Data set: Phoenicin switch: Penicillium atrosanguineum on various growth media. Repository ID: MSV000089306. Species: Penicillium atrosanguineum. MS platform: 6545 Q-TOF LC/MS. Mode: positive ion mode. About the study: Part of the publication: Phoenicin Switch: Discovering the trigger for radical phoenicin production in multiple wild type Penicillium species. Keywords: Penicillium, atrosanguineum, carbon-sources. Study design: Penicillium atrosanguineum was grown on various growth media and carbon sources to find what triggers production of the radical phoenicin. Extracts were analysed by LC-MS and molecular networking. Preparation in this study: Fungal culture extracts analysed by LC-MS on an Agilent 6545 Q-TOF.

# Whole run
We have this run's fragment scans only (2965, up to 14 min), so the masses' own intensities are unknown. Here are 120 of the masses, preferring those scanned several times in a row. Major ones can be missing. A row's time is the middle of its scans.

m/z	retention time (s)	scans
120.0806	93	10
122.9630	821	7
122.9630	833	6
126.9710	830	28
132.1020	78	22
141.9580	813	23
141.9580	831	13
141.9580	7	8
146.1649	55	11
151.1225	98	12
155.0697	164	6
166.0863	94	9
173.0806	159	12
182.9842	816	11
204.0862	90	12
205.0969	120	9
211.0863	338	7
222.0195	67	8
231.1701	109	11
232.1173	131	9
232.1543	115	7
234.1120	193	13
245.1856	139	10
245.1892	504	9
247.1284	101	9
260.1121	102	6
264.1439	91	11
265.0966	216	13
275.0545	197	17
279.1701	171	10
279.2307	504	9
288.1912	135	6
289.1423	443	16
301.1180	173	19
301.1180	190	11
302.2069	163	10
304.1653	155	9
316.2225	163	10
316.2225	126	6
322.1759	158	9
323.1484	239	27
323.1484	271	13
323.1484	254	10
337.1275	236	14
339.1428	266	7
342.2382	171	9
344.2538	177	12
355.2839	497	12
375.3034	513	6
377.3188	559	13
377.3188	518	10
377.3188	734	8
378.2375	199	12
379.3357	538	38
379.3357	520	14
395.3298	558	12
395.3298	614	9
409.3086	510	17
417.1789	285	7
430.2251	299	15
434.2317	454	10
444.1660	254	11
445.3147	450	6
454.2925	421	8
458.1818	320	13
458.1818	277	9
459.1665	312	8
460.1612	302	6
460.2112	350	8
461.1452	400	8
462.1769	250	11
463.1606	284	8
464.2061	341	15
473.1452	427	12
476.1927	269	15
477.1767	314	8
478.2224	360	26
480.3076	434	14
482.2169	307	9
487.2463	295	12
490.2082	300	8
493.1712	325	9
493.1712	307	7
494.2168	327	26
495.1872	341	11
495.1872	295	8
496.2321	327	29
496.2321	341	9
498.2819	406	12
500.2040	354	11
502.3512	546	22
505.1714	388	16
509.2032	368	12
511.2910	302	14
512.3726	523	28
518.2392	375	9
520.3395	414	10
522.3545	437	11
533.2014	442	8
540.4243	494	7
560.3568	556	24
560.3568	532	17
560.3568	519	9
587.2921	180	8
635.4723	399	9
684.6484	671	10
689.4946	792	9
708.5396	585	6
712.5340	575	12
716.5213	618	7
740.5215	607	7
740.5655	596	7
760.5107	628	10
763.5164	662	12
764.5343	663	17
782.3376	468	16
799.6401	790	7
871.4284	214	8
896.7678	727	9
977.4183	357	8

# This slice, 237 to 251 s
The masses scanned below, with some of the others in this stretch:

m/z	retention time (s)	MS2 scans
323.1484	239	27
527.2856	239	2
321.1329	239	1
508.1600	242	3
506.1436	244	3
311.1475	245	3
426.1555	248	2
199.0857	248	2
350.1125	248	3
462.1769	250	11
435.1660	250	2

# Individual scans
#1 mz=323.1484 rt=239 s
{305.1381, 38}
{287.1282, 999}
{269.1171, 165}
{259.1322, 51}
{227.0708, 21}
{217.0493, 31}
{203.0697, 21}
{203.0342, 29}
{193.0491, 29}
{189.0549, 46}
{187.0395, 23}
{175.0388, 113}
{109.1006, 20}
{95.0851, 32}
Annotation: Likely formula C17H22O6 ([M+H]+, ion C17H23O6+).
Assigned peaks:
  287.1282 = C17H19O4+
  269.1171 = C17H17O3+
  259.1322 = C16H19O3+
  189.0549 = C11H9O3+
  175.0388 = C10H7O3+

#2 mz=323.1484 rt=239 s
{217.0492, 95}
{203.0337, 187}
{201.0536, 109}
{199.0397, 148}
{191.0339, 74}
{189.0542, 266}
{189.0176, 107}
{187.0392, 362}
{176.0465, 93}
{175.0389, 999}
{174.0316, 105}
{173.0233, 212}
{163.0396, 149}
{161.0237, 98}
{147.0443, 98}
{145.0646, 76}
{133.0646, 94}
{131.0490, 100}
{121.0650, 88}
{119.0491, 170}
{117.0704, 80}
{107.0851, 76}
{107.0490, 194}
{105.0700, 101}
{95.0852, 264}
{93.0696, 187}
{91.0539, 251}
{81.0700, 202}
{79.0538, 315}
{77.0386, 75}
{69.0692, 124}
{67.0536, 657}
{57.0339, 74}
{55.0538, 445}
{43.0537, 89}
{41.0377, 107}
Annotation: Reads as metal adduct ion.

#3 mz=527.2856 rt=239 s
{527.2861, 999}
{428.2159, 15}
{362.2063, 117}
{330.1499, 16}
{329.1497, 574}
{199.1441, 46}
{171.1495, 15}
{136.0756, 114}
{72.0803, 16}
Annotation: Likely formula C28H38N4O6 ([M+H]+, ion C28H39N4O6+). Class: Polypeptides.
Possible structures for C28H38N4O6 [M+H]+ (probability):
  CC(C)C(N)C(=O)NC(C(=O)NC(Cc1ccc(O)cc1)C(=O)NC(Cc1ccccc1)C(=O)O)C(C)C (in silico): 10%
  not listed: 90%
Assigned peaks:
  527.2861 = C28H39N4O6+ precursor
  362.2063 = C19H28N3O4+
  329.1497 = C18H21N2O4+
  199.1441 = C10H19N2O2+
  136.0756 = C8H10NO+

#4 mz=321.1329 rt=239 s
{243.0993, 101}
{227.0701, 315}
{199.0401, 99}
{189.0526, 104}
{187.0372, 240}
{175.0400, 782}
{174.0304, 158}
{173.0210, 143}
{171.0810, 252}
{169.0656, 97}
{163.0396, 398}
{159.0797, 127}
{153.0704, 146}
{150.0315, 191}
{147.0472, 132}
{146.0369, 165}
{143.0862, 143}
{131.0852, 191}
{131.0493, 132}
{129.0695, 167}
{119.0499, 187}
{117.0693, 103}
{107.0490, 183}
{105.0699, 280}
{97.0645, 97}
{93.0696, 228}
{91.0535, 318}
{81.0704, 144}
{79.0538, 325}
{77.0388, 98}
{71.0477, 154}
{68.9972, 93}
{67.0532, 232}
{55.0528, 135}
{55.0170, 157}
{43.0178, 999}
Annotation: Best ion formula, uncertain: C17H21O6+.
Assigned peaks:
  227.0701 = C14H11O3+
  174.0304 = C10H6O3+•
  171.0810 = C12H11O+
  163.0396 = C9H7O3+
  159.0797 = C11H11O+
  153.0704 = C12H9+
  150.0315 = C8H6O3+•
  146.0369 = C9H6O2+•
  143.0862 = C11H11+
  131.0852 = C10H11+
  131.0493 = C9H7O+
  129.0695 = C10H9+
  119.0499 = C8H7O+
  117.0693 = C9H9+
  107.0490 = C7H7O+
  105.0699 = C8H9+
  97.0645 = C6H9O+
  93.0696 = C7H9+
  91.0535 = C7H7+
  81.0704 = C6H9+
  79.0538 = C6H7+
  77.0388 = C6H5+
  68.9972 = C3HO2+
  67.0532 = C5H7+
  55.0170 = C3H3O+
  43.0178 = C2H3O+

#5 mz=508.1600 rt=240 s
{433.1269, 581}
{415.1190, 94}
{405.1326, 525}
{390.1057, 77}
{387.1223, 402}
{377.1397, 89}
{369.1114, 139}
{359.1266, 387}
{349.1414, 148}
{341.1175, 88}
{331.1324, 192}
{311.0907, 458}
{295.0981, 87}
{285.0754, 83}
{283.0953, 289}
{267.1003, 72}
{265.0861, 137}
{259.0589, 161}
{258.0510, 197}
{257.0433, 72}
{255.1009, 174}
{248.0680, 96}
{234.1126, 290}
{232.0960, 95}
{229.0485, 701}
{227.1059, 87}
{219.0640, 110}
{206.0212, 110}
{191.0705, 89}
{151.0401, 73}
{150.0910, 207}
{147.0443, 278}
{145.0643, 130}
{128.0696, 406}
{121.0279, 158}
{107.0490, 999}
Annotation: Best ion formula, uncertain: C27H26NO9+.
Assigned peaks:
  433.1269 = C25H21O7+
  405.1326 = C24H21O6+
  387.1223 = C24H19O5+
  369.1114 = C24H17O4+
  359.1266 = C23H19O4+
  349.1414 = C22H21O4+
  341.1175 = C23H17O3+
  331.1324 = C22H19O3+
  311.0907 = C18H15O5+
  285.0754 = C16H13O5+
  283.0953 = C17H15O4+
  267.1003 = C17H15O3+
  265.0861 = C17H13O3+
  259.0589 = C14H11O5+
  258.0510 = C14H10O5+•
  257.0433 = C14H9O5+
  255.1009 = C16H15O3+
  234.1126 = C13H16NO3+
  232.0960 = C13H14NO3+
  229.0485 = C13H9O4+
  227.1059 = C15H15O2+
  219.0640 = C12H11O4+
  206.0212 = C10H6O5+•
  191.0705 = C11H11O3+
  150.0910 = C9H12NO+
  147.0443 = C9H7O2+
  145.0643 = C10H9O+
  128.0696 = C6H10NO2+
  121.0279 = C7H5O2+
  107.0490 = C7H7O+

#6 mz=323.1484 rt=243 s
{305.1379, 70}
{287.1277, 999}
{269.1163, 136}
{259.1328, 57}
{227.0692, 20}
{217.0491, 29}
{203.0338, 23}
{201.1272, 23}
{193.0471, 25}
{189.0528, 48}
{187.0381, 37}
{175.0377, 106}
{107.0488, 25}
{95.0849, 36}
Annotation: Likely formula C17H22O6 ([M+H]+, ion C17H23O6+).
Assigned peaks:
  305.1379 = C17H21O5+
  287.1277 = C17H19O4+
  269.1163 = C17H17O3+
  259.1328 = C16H19O3+

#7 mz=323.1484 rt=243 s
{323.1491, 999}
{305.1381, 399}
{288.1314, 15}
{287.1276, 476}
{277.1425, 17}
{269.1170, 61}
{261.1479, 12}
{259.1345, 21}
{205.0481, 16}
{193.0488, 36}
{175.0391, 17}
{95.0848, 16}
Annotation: Likely formula C17H22O6 ([M+H]+, ion C17H23O6+).
Assigned peaks:
  323.1491 = C17H23O6+ precursor
  305.1381 = C17H21O5+
  287.1276 = C17H19O4+
  269.1170 = C17H17O3+
  193.0488 = C10H9O4+

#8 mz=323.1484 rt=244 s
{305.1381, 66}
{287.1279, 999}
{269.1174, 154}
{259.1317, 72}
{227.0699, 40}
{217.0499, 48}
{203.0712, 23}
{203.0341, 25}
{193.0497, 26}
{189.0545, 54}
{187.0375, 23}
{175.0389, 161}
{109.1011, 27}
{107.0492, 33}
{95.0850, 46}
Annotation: Likely formula C17H22O6 ([M+H]+, ion C17H23O6+).
Assigned peaks:
  305.1381 = C17H21O5+
  287.1279 = C17H19O4+
  269.1174 = C17H17O3+
  259.1317 = C16H19O3+
  189.0545 = C11H9O3+
  175.0389 = C10H7O3+
  95.0850 = C7H11+

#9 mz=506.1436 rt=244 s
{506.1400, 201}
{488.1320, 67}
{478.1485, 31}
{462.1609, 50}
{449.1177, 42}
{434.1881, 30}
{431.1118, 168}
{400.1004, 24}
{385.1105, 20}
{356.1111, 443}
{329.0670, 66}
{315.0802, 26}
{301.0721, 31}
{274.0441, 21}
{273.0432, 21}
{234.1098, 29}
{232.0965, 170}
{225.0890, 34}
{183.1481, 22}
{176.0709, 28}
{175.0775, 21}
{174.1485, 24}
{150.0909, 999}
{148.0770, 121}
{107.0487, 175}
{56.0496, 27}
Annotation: Best ion formula, uncertain: C27H24NO9+.
Assigned peaks:
  506.1400 = C27H24NO9+ precursor
  488.1320 = C27H22NO8+
  431.1118 = C25H19O7+
  356.1111 = C19H18NO6+
  232.0965 = C13H14NO3+
  150.0909 = C9H12NO+
  107.0487 = C7H7O+

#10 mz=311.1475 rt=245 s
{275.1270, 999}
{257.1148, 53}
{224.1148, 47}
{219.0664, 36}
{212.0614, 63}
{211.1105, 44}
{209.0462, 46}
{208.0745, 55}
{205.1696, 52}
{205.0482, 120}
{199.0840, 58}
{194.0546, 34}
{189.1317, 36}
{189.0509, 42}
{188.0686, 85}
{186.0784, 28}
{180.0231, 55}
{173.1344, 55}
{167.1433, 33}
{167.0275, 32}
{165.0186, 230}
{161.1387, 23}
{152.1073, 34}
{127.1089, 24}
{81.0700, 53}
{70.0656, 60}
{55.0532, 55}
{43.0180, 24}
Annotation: Best ion formula, uncertain: C16H23O6+. A better scan would help confirm this.
Assigned peaks:
  275.1270 = C16H19O4+
  211.1105 = C15H15O+
  165.0186 = C8H5O4+
  81.0700 = C6H9+
  55.0532 = C4H7+

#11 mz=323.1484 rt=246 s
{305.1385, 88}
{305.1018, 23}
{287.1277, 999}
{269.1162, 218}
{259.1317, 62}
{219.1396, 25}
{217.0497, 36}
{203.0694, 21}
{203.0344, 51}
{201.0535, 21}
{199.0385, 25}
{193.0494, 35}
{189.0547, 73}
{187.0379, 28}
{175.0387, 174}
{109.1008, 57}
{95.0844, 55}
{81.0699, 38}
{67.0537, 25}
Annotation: Likely formula C17H22O6 ([M+H]+, ion C17H23O6+).
Assigned peaks:
  305.1385 = C17H21O5+
  287.1277 = C17H19O4+
  269.1162 = C17H17O3+
  259.1317 = C16H19O3+
  189.0547 = C11H9O3+
  175.0387 = C10H7O3+
  109.1008 = C8H13+

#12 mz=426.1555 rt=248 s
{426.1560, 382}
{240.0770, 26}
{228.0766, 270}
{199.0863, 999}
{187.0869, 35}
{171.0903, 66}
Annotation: Ion formula C24H20N5O3+; adduct and structure open. Class: Diazanaphthalenes.
Possible structures (probability):
  BRD-K35234321-001-01-9, CC1C(=O)N2c3ccccc3C3(O)CC4C(=O)NC(C)(c5nc6ccccc6c(=O)n54)N1C23 as [M+H-H2O]+: 18%
  Fumiquinazoline, CC1NC2N(C1=O)c1ccccc1C21CC2C(=O)NC(C)(O1)c1nc3ccccc3c(=O)n12 as [M+H-H2O]+: 13%
  O=C1NC2c3nc4ccccc4c(=O)n3C1CC21c2ccccc2N2C(=O)C3(CC3)NC21 as [M+H]+ (in silico): 4%
  not listed: 65%
Assigned peaks:
  426.1560 = C24H20N5O3+ precursor
  228.0766 = C12H10N3O2+
  199.0863 = C12H11N2O+

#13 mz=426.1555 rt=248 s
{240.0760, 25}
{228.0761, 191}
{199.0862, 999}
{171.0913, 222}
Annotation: Ion formula C24H20N5O3+; adduct and structure open. Class: Diazanaphthalenes.
Possible structures (probability):
  BRD-K35234321-001-01-9, CC1C(=O)N2c3ccccc3C3(O)CC4C(=O)NC(C)(c5nc6ccccc6c(=O)n54)N1C23 as [M+H-H2O]+: 18%
  Fumiquinazoline, CC1NC2N(C1=O)c1ccccc1C21CC2C(=O)NC(C)(O1)c1nc3ccccc3c(=O)n12 as [M+H-H2O]+: 13%
  O=C1NC2c3nc4ccccc4c(=O)n3C1CC21c2ccccc2N2C(=O)C3(CC3)NC21 as [M+H]+ (in silico): 4%
  not listed: 65%
Assigned peaks:
  228.0761 = C12H10N3O2+
  199.0862 = C12H11N2O+
  171.0913 = C11H11N2+

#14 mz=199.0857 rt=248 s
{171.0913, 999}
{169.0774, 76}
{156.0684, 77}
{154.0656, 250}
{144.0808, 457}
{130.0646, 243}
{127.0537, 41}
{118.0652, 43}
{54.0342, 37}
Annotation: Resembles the [M+H]+ spectrum of 2-Amino-3H-phenoxazin-3-one (Nc1cc2nc3ccccc3oc-2cc1=O, m/z 213.0659); the precursor differs by +H2 -O. Formula C12H10N2O, [M+H]+. The formula is firmer than the structure.
Assigned peaks:
  171.0913 = C11H11N2+
  154.0656 = C11H8N+
  144.0808 = C10H10N+
  130.0646 = C9H8N+
  118.0652 = C8H8N+

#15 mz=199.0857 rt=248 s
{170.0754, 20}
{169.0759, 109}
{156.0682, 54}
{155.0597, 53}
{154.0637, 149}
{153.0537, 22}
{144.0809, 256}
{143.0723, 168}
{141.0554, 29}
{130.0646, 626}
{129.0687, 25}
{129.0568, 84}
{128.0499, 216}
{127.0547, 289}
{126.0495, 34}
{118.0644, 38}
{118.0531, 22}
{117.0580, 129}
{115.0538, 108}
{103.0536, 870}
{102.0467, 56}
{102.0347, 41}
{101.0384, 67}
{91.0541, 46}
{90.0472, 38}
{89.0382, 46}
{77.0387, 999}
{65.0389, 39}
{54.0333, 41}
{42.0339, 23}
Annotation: Likely formula C12H10N2O ([M+H]+, ion C12H11N2O+).
Assigned peaks:
  169.0759 = C11H9N2+
  155.0597 = C10H7N2+
  144.0809 = C10H10N+
  143.0723 = C10H9N+•
  130.0646 = C9H8N+
  128.0499 = C9H6N+
  127.0547 = C10H7+
  117.0580 = C8H7N+•
  115.0538 = C9H7+
  103.0536 = C8H7+
  101.0384 = C8H5+
  91.0541 = C7H7+
  89.0382 = C7H5+
  77.0387 = C6H5+
  54.0333 = C3H4N+

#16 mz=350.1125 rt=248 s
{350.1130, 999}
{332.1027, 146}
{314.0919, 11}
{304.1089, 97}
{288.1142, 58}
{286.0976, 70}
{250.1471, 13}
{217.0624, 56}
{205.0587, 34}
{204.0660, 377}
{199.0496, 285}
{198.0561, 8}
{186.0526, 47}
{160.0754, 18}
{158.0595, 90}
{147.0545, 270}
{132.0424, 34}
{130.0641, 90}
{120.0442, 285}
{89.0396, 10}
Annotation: Likely formula C19H15N3O4 ([M+H]+, ion C19H16N3O4+).
Assigned peaks:
  350.1130 = C19H16N3O4+ precursor
  332.1027 = C19H14N3O3+
  304.1089 = C18H14N3O2+
  286.0976 = C18H12N3O+
  204.0660 = C11H10NO3+
  199.0496 = C11H7N2O2+
  160.0754 = C10H10NO+
  158.0595 = C10H8NO+
  147.0545 = C8H7N2O+
  130.0641 = C9H8N+
  120.0442 = C7H6NO+

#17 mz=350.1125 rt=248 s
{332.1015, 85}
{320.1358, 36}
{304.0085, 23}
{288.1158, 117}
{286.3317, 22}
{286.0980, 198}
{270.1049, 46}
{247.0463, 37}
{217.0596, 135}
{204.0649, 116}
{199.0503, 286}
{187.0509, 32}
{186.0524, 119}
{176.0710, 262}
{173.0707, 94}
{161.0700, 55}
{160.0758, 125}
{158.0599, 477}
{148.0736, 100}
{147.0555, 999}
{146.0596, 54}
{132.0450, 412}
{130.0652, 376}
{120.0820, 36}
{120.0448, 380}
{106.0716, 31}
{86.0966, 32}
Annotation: Likely formula C19H15N3O4 ([M+H]+, ion C19H16N3O4+).
Assigned peaks:
  332.1015 = C19H14N3O3+
  286.0980 = C18H12N3O+
  217.0596 = C11H9N2O3+
  204.0649 = C11H10NO3+
  199.0503 = C11H7N2O2+
  176.0710 = C10H10NO2+
  173.0707 = C10H9N2O+
  161.0700 = C9H9N2O+
  160.0758 = C10H10NO+
  158.0599 = C10H8NO+
  147.0555 = C8H7N2O+
  146.0596 = C9H8NO+
  132.0450 = C8H6NO+
  130.0652 = C9H8N+
  120.0448 = C7H6NO+

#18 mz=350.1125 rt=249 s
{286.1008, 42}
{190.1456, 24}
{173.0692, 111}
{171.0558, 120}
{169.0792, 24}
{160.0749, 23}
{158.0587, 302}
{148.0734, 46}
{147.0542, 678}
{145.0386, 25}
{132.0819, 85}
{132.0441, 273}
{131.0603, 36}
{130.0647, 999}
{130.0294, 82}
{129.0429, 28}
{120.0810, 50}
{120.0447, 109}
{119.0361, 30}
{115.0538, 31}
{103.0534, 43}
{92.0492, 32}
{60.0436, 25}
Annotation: Likely formula C19H15N3O4 ([M+H]+, ion C19H16N3O4+).
Assigned peaks:
  171.0558 = C10H7N2O+
  147.0542 = C8H7N2O+
  132.0441 = C8H6NO+
  130.0647 = C9H8N+
  120.0810 = C8H10N+
  120.0447 = C7H6NO+
  103.0534 = C8H7+

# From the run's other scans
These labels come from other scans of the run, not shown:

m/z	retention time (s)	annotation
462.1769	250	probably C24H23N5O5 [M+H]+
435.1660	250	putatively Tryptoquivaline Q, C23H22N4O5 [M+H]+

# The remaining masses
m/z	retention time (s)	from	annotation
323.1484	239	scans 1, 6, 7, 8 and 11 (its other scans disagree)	probably C17H22O6 [M+H]+
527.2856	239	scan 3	probably C28H38N4O6 [M+H]+
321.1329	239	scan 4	tentatively C17H21O6+
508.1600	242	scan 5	tentatively C27H26NO9+
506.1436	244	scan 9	tentatively C27H24NO9+
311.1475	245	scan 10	tentatively C16H23O6+
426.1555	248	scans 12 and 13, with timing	probably [M+H-2H2O]+ of the molecule that gives 462.1769 (C24H23N5O5)
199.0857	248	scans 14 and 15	probably C12H10N2O [M+H]+
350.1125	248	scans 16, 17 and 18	probably C19H15N3O4 [M+H]+

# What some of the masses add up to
- At 250 s, 2 masses probably come from one molecule, C24H23N5O5: 462.1769 [M+H]+ and 426.1555 [M+H-2H2O]+.